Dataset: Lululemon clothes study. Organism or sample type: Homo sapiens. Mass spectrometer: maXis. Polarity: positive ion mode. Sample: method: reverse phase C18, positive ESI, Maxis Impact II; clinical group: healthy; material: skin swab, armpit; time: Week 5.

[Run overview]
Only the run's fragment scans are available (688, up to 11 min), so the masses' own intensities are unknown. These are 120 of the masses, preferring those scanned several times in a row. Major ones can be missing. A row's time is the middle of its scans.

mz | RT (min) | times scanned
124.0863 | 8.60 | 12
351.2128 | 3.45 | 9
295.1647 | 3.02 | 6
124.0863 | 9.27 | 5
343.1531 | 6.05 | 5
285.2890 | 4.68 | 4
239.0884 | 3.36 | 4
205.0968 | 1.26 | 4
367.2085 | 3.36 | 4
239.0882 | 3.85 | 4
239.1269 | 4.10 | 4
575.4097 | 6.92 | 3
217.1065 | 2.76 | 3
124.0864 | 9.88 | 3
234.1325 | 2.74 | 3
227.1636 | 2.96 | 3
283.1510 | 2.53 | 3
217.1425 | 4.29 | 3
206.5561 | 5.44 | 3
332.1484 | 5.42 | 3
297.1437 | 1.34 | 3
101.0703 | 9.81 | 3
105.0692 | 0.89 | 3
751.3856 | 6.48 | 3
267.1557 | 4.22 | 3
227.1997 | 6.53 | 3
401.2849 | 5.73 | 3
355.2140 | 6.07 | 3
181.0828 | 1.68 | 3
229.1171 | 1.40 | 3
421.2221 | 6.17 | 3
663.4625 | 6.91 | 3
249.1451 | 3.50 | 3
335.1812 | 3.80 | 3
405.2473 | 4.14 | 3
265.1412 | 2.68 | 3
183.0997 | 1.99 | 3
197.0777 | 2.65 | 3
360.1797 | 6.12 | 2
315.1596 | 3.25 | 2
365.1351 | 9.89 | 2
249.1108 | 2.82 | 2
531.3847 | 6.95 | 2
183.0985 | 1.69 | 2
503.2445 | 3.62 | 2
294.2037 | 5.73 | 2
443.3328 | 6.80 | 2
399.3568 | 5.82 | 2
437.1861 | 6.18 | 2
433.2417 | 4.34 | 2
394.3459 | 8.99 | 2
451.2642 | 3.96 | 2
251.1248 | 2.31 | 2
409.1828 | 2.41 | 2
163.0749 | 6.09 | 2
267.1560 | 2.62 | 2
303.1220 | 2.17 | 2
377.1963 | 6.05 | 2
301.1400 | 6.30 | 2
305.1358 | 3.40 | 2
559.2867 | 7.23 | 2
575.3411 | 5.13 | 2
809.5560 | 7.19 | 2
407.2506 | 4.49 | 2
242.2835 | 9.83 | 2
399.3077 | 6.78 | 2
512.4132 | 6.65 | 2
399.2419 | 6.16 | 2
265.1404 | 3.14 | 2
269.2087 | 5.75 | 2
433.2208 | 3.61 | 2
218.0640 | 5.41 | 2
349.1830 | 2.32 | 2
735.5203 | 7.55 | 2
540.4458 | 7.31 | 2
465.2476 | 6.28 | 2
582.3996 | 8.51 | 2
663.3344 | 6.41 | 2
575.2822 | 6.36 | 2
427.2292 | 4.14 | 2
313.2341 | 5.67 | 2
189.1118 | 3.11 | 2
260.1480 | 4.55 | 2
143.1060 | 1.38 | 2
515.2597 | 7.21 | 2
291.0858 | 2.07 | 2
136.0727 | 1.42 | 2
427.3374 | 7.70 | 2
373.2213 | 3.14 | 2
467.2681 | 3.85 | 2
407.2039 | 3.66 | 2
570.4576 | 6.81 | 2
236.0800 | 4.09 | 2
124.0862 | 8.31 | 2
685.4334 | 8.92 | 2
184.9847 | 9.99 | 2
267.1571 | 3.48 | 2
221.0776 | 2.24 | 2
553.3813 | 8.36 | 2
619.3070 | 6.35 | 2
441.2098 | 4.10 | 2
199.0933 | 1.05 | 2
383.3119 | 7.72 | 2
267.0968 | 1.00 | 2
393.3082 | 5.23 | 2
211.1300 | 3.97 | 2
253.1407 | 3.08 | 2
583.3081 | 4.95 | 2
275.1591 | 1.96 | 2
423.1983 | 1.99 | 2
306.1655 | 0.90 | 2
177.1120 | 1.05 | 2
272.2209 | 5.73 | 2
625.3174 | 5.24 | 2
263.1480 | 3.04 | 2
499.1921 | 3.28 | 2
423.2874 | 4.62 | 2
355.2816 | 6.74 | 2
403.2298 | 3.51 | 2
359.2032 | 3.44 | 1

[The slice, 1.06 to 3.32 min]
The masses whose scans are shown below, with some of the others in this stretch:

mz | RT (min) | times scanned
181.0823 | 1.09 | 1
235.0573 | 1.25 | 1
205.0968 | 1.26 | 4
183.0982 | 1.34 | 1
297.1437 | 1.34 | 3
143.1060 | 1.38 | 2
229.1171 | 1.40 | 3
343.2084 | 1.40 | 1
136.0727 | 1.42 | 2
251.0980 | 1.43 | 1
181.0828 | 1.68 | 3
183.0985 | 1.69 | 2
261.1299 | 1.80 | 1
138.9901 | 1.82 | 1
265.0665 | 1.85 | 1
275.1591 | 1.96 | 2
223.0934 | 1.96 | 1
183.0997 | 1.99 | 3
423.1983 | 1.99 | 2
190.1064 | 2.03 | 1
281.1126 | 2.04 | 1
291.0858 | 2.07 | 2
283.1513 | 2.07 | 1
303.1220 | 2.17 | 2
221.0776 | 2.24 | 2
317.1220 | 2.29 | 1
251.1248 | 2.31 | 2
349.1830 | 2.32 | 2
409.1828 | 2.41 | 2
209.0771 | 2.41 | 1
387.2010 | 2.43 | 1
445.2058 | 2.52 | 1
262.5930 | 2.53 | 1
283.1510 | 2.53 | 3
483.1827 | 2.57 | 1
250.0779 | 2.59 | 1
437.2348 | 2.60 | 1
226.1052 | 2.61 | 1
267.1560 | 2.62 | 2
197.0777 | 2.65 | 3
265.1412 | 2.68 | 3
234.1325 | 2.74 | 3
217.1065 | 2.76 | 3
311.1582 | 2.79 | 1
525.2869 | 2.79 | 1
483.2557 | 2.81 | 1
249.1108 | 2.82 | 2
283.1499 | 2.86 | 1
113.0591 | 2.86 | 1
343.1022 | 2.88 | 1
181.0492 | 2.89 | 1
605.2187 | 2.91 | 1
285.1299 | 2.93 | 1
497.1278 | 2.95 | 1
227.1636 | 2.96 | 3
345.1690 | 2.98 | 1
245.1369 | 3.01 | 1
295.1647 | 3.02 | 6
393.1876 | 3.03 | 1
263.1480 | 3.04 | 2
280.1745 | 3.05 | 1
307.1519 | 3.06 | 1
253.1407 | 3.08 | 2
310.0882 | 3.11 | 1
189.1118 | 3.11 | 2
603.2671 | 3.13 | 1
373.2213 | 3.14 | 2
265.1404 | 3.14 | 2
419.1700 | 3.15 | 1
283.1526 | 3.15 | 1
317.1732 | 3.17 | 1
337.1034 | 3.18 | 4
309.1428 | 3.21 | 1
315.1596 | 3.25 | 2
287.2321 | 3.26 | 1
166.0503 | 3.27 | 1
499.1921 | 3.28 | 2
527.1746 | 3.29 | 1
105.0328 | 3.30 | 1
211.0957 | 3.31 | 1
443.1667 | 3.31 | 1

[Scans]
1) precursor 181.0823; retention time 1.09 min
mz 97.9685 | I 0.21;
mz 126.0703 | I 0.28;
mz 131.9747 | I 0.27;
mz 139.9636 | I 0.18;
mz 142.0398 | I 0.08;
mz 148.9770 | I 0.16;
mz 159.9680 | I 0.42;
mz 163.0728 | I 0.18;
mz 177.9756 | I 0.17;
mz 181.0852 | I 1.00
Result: Tentative composition C8H14NaO3+. Another ion of the same compound would help confirm this. Much of the strong signal is not assigned to this ion.

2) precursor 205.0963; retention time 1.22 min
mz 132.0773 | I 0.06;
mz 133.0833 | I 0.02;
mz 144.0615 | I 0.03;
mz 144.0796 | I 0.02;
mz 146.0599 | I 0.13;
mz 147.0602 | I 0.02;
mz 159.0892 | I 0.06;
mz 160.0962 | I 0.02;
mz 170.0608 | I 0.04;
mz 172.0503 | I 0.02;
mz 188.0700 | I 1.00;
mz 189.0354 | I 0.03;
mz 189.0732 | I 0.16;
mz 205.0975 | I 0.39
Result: Likely Tryptophan, NC(Cc1c[nH]c2ccccc12)C(=O)O (C11H12N2O2, [M+H]+). Estimated probability 0.72. Class: Indoles and derivatives. This scan alone may not settle the call.
Assigned peaks: 205.0975 C11H13N2O2+ (precursor); 188.0700 C11H10NO2+ (loss of NH3); 170.0608 C11H8NO+ (loss of H2O + NH3); 146.0599 C9H8NO+ (loss of C2H5NO)
Possible structures for C11H12N2O2 [M+H]+ (probability): 72% Tryptophan, NC(Cc1c[nH]c2ccccc12)C(=O)O; 28% other

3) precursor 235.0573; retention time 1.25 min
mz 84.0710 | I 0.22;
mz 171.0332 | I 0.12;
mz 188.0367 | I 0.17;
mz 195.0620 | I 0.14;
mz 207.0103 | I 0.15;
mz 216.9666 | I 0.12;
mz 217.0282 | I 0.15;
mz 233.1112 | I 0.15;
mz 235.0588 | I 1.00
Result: Tentative composition C10H12NaO5+.

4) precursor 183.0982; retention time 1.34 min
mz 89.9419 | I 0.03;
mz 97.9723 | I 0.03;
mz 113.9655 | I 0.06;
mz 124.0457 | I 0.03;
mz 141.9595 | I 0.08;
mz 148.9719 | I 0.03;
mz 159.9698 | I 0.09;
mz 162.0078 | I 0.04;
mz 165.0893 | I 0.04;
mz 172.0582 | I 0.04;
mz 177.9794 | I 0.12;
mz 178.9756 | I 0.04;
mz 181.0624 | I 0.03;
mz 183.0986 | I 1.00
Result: Likely inorganic or metal-containing ion. This scan alone may not settle the call. Estimated probability 0.72.

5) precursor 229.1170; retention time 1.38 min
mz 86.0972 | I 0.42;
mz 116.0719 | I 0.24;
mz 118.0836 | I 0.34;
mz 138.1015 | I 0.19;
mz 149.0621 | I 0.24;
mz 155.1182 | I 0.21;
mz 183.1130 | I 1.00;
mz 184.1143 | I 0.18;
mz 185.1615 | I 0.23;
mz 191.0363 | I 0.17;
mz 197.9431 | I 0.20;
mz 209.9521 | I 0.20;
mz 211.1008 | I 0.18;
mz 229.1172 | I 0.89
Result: Ion formula C10H17N2O4+; adduct and structure open. This scan alone may not settle the call.

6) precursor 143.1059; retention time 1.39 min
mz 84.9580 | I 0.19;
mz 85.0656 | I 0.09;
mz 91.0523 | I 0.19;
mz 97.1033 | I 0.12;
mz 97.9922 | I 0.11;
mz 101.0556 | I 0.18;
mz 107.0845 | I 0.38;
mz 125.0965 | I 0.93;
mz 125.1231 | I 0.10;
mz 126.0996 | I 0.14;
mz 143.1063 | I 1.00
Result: Likely formula C8H14O2 ([M+H]+, ion C8H15O2+). This scan alone may not settle the call. Estimated probability 0.73.
Assigned peaks: 143.1063 C8H15O2+ (precursor); 125.0965 C8H13O+ (loss of H2O); 107.0845 C8H11+ (loss of 2 H2O); 85.0656 C5H9O+ (loss of C3H6O)

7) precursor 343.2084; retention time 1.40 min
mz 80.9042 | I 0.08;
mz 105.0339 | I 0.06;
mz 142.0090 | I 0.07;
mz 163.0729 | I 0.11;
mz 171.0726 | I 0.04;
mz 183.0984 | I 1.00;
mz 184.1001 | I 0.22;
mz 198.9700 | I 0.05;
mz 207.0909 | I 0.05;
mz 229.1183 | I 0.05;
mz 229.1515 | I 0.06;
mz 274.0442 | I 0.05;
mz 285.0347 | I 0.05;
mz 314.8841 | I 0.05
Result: Ion formula C16H32NaO6+; adduct and structure open. This scan alone may not settle the call. Estimated probability 0.92.
Assigned peaks: 183.0984 C8H16NaO3+; 105.0339 C7H5O+

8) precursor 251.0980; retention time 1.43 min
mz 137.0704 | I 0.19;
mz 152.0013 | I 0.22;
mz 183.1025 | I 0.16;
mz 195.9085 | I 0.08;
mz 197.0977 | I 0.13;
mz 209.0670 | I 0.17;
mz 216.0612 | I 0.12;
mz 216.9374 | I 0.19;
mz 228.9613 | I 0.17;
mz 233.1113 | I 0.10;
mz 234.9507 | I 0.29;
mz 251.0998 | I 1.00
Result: Ion formula C10H16N2NaO4+; adduct and structure open. Another ion of the same compound would help confirm this.

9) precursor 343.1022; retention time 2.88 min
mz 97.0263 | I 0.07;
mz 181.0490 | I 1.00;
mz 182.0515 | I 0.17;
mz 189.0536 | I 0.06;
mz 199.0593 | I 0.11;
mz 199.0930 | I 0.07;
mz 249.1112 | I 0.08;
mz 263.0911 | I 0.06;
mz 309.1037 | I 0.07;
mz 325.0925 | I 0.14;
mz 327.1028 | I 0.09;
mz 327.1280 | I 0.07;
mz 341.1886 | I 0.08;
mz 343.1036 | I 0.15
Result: Tentative composition C15H19O9+. Estimated probability 0.57.
Assigned peaks: 343.1036 C15H19O9+ (precursor); 325.0925 C15H17O8+ (loss of H2O); 263.0911 C14H15O5+ (loss of CH4O4); 199.0593 C9H11O5+; 189.0536 C11H9O3+; 181.0490 C9H9O4+

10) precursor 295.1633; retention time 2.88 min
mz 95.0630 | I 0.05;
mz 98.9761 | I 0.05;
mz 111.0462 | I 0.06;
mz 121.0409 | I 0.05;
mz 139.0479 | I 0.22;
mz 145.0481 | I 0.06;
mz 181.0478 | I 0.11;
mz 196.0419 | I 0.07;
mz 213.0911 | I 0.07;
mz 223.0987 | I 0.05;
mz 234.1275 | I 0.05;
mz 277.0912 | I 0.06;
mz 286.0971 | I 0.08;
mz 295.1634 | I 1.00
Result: Ion formula C15H23N2O4+; adduct and structure open. This scan alone may not settle the call.

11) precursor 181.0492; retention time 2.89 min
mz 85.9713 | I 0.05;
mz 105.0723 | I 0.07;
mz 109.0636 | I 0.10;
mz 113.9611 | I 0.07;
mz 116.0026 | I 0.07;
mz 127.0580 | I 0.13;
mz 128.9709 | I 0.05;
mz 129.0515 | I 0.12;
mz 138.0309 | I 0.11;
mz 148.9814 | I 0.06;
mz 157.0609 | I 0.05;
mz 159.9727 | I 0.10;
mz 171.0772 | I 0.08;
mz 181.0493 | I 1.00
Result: Ion formula C9H9O4+; adduct and structure open. This scan alone may not settle the call.

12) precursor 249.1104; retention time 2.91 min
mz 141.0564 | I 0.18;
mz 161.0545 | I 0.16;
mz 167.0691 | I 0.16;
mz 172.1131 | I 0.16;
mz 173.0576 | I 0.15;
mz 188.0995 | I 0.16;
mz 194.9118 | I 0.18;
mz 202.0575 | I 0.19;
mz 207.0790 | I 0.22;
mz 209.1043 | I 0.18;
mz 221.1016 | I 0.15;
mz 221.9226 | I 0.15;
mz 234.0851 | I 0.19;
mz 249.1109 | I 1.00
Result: Tentative composition C14H17O4+. This scan alone may not settle the call. Much of the strong signal is not assigned to this ion.

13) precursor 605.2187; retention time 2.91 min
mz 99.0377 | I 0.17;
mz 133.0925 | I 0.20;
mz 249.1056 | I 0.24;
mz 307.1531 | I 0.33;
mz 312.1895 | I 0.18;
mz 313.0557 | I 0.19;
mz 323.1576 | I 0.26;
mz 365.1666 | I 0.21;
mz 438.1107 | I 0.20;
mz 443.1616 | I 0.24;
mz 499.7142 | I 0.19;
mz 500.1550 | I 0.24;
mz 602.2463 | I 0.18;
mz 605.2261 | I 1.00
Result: Tentatively Lyoniresinol 9'-glucoside, COc1cc(C2c3c(cc(OC)c(O)c3OC)CC(CO)C2COC2OC(CO)C(O)C(O)C2O)cc(OC)c1O or a related isomer (C28H38O13, [M+Na]+). This scan alone may not settle the call. Estimated probability 0.51.

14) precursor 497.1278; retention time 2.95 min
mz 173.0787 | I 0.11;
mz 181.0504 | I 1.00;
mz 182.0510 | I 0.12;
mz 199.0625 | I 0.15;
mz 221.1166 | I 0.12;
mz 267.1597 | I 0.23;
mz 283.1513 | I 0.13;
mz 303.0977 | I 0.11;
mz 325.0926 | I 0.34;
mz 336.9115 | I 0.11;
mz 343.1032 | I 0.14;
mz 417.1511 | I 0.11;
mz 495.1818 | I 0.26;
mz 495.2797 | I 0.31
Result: Tentative composition C22H25O13+. Estimated probability 0.59.
Assigned peaks: 343.1032 C15H19O9+; 325.0926 C15H17O8+; 221.1166 C13H17O3+; 199.0625 C9H11O5+; 181.0504 C9H9O4+

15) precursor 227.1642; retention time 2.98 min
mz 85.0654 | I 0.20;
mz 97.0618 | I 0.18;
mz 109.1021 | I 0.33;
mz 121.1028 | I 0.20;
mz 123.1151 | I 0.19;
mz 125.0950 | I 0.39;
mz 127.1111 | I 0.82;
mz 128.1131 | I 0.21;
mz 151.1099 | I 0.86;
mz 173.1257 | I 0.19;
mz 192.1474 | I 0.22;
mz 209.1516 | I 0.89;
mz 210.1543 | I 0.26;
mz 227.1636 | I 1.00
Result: Ion formula C13H23O3+; adduct and structure open.

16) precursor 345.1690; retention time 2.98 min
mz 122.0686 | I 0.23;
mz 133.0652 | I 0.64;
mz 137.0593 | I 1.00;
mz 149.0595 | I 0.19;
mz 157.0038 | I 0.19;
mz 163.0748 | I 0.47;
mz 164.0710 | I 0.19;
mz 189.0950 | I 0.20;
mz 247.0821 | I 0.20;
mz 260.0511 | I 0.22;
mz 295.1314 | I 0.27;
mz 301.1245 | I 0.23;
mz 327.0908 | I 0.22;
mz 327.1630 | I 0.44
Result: Ion formula C20H25O5+; adduct and structure open. Much of the strong signal is not assigned to this ion.

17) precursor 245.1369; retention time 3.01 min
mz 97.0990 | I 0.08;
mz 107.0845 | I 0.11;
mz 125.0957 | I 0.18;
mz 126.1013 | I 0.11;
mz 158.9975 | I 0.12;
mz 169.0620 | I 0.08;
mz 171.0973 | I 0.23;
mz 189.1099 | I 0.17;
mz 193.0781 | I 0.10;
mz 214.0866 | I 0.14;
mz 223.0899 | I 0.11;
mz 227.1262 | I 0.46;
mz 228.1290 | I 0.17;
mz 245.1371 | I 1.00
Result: Ion formula C12H21O5+; adduct and structure open. This scan alone may not settle the call.

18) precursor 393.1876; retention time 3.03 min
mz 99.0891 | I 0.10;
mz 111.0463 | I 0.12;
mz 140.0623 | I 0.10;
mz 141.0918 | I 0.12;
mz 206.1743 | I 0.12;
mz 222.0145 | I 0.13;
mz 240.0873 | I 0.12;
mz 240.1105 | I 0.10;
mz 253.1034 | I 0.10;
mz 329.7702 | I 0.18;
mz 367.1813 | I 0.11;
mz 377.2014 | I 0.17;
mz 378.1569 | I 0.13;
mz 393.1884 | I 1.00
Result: Tentative composition C19H30NaO7+. Another ion of the same compound would help confirm this.

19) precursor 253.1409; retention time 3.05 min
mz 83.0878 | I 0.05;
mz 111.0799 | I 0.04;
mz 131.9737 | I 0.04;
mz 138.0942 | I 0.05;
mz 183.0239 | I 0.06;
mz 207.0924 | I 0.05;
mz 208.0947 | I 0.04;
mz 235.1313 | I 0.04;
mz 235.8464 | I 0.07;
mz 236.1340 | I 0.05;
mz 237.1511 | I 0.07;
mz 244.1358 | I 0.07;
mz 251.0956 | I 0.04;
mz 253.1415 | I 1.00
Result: Tentative composition C12H22NaO4+. This scan alone may not settle the call.

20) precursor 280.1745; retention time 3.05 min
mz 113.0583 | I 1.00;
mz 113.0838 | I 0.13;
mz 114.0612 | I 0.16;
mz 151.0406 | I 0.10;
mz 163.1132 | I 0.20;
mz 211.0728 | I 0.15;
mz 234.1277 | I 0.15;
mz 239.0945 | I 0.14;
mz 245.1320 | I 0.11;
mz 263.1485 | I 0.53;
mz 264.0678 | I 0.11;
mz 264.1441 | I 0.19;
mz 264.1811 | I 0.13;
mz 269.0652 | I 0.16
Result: Tentative composition C12H26NO6+. This scan alone may not settle the call. Estimated probability 0.75.
Assigned peaks: 264.1441 C11H22NO6+ (loss of CH4); 263.1485 C12H23O6+ (loss of NH3); 163.1132 C11H15O+; 151.0406 C8H7O3+; 113.0583 C6H9O2+

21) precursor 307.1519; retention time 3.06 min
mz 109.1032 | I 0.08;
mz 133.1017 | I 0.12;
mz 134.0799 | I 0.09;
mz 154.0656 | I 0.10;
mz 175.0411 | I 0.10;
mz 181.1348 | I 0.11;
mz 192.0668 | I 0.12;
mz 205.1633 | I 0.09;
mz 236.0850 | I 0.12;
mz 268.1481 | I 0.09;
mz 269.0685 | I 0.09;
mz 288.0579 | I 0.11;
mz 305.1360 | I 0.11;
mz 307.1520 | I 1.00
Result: Tentative composition C17H23O5+. This scan alone may not settle the call.

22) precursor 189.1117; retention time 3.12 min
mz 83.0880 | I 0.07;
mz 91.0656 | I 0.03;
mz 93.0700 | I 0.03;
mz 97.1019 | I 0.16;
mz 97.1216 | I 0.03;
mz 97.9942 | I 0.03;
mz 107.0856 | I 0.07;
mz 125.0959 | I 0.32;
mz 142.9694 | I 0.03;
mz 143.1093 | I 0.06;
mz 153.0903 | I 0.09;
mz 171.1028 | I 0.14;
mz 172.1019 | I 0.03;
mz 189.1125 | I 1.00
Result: Likely formula C9H16O4 ([M+H]+, ion C9H17O4+). This scan alone may not settle the call. Estimated probability 0.91.
Assigned peaks: 189.1125 C9H17O4+ (precursor); 171.1028 C9H15O3+ (loss of H2O); 153.0903 C9H13O2+ (loss of 2 H2O); 125.0959 C8H13O+ (loss of CH2O2 + H2O); 107.0856 C8H11+; 97.1019 C7H13+ (loss of C2H4O4); 93.0700 C7H9+
Possible structures for C9H16O4 [M+H]+ (probability): 36% Azelaic acid, O=C(O)CCCCCCCC(=O)O; 64% other

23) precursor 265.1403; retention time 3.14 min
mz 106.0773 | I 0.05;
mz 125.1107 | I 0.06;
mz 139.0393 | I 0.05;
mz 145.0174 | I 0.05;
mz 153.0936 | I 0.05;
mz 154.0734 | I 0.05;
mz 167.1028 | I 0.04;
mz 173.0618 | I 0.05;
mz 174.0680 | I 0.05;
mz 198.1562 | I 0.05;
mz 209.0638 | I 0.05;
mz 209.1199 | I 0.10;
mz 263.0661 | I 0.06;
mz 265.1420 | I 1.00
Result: Tentative composition C15H21O4+. Another ion of the same compound would help confirm this.

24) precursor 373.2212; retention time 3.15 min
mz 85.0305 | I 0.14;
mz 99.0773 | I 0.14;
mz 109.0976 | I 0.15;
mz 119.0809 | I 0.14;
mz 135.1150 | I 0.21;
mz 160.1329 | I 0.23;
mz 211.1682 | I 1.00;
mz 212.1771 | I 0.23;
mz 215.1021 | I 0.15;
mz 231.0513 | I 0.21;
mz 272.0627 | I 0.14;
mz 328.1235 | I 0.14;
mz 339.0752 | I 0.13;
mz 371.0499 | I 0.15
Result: Tentative composition C19H33O7+. Much of the strong signal is not assigned to this ion.

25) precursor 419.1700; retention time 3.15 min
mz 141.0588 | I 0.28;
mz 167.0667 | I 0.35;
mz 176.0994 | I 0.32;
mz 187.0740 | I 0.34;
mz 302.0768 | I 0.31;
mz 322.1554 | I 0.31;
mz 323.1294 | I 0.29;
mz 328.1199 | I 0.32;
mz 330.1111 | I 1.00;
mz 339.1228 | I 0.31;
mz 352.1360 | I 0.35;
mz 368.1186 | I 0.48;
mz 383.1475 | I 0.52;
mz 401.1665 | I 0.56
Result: Tentatively syringaresinol, COc1cc(C2OCC3C(c4cc(OC)c(O)c(OC)c4)OCC23)cc(OC)c1O (C22H26O8, [M+H]+). Much of the strong signal is not assigned to this ion.

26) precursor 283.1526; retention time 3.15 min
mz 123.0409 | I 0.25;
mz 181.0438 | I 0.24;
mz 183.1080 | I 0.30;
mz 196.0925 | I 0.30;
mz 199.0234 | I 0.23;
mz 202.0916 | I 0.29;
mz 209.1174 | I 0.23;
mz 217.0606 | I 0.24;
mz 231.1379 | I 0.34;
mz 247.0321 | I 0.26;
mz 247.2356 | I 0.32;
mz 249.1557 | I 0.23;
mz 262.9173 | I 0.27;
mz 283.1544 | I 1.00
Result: Tentative composition C15H23O5+. This scan alone may not settle the call. Much of the strong signal is not assigned to this ion.

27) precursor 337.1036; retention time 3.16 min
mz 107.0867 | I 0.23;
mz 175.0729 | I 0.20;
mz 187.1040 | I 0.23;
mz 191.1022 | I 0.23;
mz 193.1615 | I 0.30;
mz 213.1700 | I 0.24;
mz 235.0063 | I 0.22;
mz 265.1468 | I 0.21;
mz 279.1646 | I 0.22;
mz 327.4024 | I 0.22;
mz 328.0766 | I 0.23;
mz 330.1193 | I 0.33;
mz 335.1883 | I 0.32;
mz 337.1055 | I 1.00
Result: Tentative composition C18H18NaO5+. Another ion of the same compound would help confirm this. Much of the strong signal is not assigned to this ion.

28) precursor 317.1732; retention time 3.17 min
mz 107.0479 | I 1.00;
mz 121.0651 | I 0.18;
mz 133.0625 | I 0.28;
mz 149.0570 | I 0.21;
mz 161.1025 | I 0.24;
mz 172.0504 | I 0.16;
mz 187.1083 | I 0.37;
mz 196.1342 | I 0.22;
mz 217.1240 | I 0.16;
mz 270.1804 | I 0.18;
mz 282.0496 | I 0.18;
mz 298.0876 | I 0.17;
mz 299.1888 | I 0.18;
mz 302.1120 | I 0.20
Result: Tentative composition C19H25O4+. This scan alone may not settle the call. Much of the strong signal is not assigned to this ion.

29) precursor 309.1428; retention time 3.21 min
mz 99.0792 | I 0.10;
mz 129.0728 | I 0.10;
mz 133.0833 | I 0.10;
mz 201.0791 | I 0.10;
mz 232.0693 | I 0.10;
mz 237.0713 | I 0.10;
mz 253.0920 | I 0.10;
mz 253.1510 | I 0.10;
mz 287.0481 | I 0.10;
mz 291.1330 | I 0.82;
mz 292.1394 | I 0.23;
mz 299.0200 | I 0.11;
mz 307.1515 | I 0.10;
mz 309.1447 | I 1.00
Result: Likely formula C15H20N2O5 ([M+H]+, ion C15H21N2O5+). This scan alone may not settle the call. Estimated probability 0.77.
Assigned peaks: 309.1447 C15H21N2O5+ (precursor); 291.1330 C15H19N2O4+ (loss of H2O); 99.0792 C6H11O+

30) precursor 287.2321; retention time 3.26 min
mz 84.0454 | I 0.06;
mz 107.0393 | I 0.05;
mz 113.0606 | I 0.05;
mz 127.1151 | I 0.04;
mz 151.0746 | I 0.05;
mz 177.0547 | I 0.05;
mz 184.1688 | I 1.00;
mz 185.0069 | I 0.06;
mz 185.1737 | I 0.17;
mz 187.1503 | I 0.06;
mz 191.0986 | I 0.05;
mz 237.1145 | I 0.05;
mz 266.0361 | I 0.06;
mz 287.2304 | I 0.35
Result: Ion formula C15H31N2O3+; adduct and structure open. This scan alone may not settle the call. Estimated probability 0.90.
Assigned peaks: 287.2304 C15H31N2O3+ (precursor); 187.1503 C14H19+; 184.1688 C11H22NO+; 151.0746 C9H11O2+; 113.0606 C6H9O2+; 84.0454 C4H6NO+
Possible structures for C15H30N2O3 [M+H]+ (probability): 19% carboxymethyl-dimethyl-[3-(octanoylamino)propyl]azanium, CCCCCCCC(=O)NCCC[N+](C)(C)CC(=O)[O-]; 81% other

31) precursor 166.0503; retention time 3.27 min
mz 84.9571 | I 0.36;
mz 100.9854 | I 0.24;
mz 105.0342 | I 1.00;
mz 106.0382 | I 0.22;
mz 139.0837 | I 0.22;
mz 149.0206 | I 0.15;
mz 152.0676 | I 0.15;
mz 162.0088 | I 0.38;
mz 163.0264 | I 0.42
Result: Tentative composition C8H8NO3+.

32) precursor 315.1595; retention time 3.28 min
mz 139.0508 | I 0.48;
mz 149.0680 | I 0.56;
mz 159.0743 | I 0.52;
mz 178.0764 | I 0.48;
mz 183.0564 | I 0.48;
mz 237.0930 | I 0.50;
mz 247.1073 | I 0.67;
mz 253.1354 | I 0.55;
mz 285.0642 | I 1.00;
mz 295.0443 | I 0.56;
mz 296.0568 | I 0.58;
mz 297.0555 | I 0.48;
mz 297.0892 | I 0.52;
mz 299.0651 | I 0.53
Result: Tentative composition C19H23O4+. This scan alone may not settle the call. Much of the strong signal is not assigned to this ion.

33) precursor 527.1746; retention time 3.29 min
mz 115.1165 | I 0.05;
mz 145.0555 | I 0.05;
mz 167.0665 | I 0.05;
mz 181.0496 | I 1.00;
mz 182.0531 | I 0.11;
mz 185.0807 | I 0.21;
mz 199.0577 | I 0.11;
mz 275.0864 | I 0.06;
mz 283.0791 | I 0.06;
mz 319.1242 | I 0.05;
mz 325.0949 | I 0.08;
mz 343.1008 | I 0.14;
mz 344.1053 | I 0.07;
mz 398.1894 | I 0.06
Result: Likely formula C24H30O13 ([M+H]+, ion C24H31O13+). Estimated probability 0.86.
Assigned peaks: 343.1008 C15H19O9+; 325.0949 C15H17O8+; 319.1242 C10H23O11+; 283.0791 C13H15O7+; 185.0807 C9H13O4+; 181.0496 C9H9O4+
Possible structures for C24H30O13 [M+H]+ (probability): 21% COc1cc(C(=O)OCC2OC(Oc3cc(OC)c(OC)c(OC)c3)C(O)C(O)C2O)cc(OC)c1O; 3% COc1cc(OC)c(OC2OC(COC(=O)c3cc(OC)c(O)c(OC)c3)C(O)C(O)C2O)c(OC)c1 (in silico); 76% other

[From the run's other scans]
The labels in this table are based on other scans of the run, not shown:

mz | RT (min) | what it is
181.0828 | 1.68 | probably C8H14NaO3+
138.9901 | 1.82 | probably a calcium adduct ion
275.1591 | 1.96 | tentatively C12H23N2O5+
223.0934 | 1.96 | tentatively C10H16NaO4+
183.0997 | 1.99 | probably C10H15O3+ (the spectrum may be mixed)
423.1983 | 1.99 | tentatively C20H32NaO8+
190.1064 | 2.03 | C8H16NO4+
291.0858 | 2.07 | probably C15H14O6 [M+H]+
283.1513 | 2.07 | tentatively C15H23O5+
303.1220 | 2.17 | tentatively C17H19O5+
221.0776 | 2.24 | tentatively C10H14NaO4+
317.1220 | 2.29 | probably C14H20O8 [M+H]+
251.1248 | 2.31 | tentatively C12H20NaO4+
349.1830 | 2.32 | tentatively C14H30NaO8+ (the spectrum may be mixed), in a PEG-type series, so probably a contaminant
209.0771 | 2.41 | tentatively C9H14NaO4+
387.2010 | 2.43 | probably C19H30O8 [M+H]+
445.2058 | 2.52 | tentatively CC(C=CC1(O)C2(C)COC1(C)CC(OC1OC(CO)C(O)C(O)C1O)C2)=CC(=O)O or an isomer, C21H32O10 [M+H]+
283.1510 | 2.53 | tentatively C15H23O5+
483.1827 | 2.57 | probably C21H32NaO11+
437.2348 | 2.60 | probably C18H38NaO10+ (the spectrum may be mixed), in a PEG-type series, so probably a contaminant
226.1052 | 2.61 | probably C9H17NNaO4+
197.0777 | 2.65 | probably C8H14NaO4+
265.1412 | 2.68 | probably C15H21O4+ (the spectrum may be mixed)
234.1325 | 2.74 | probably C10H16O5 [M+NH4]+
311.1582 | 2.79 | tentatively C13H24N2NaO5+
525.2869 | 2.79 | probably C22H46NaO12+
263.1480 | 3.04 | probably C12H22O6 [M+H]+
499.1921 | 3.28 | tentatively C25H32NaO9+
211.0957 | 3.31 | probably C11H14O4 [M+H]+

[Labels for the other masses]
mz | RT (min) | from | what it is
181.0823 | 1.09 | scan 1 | tentatively C8H14NaO3+ (the spectrum may be mixed)
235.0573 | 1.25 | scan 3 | tentatively C10H12NaO5+
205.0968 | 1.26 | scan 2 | likely Tryptophan, C11H12N2O2 [M+H]+
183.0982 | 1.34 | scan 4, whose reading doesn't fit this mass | not assigned
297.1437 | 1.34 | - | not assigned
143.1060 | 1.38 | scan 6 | probably C8H14O2 [M+H]+
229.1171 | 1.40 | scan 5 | probably C10H17N2O4+
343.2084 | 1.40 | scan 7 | probably C16H32NaO6+
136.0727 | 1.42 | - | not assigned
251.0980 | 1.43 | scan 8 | probably C10H16N2NaO4+
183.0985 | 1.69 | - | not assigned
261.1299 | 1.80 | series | probably an ethoxylated polymer, in a series with steps of C2H4O
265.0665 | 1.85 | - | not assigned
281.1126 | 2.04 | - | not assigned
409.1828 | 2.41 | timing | probably [M+Na]+ of the molecule that gives 387.2010 (C19H30O8)
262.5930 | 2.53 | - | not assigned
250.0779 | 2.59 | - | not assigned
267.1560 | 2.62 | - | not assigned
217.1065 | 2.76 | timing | probably [M+H]+ of the molecule that gives 234.1325 (C10H16O5)
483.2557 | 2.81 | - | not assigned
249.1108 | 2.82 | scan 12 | tentatively C14H17O4+ (the spectrum may be mixed)
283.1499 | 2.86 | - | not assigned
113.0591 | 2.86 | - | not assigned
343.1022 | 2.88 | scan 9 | tentatively C15H19O9+
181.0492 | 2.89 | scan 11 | probably C9H9O4+
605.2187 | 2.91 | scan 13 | tentatively Lyoniresinol 9'-glucoside or an isomer, C28H38O13 [M+Na]+
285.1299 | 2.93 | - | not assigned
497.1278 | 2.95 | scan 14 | tentatively C22H25O13+
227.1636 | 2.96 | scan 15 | probably C13H23O3+
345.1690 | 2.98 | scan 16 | probably C20H25O5+ (the spectrum may be mixed)
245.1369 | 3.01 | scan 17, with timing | probably [M+H-H2O]+ of the molecule that gives 263.1480 (C12H22O6)
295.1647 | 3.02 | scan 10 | probably C15H23N2O4+
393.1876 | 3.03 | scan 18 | tentatively C19H30NaO7+
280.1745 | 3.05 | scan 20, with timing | probably [M+NH4]+ of the molecule that gives 263.1480 (C12H22O6)
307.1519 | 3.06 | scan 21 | tentatively C17H23O5+
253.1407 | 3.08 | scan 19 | tentatively C12H22NaO4+
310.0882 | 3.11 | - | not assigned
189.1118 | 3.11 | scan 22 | probably C9H16O4 [M+H]+
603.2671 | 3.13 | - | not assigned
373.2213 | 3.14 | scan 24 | tentatively C19H33O7+ (the spectrum may be mixed)
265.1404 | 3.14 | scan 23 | tentatively C15H21O4+
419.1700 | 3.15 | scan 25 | tentatively syringaresinol, C22H26O8 [M+H]+ (the spectrum may be mixed)
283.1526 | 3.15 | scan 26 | tentatively C15H23O5+ (the spectrum may be mixed)
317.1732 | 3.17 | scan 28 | tentatively C19H25O4+ (the spectrum may be mixed)
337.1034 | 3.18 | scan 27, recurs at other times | tentatively C18H18NaO5+ (the spectrum may be mixed) (perhaps background, or a peak's tail)
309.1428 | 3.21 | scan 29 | probably C15H20N2O5 [M+H]+
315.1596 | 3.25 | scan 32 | tentatively C19H23O4+ (the spectrum may be mixed)
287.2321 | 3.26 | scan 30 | probably C15H31N2O3+
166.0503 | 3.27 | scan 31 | tentatively C8H8NO3+
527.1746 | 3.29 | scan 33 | probably C24H30O13 [M+H]+
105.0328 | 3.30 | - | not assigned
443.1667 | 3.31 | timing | probably [2M+Na]+ of the molecule that gives 211.0957 (C11H14O4)

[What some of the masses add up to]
- At 2.43 min, 2 masses probably come from one molecule, C19H30O8: 387.2010 [M+H]+ and 409.1828 [M+Na]+.
- At 2.74 min, 2 masses probably come from one molecule, C10H16O5: 234.1325 [M+NH4]+ and 217.1065 [M+H]+.
- At 3.04 min, 3 masses probably come from one molecule, C12H22O6: 263.1480 [M+H]+, 280.1745 [M+NH4]+ and 245.1369 [M+H-H2O]+.
- At 3.31 min, 2 masses probably come from one molecule, C11H14O4: 211.0957 [M+H]+ and 443.1667 [2M+Na]+.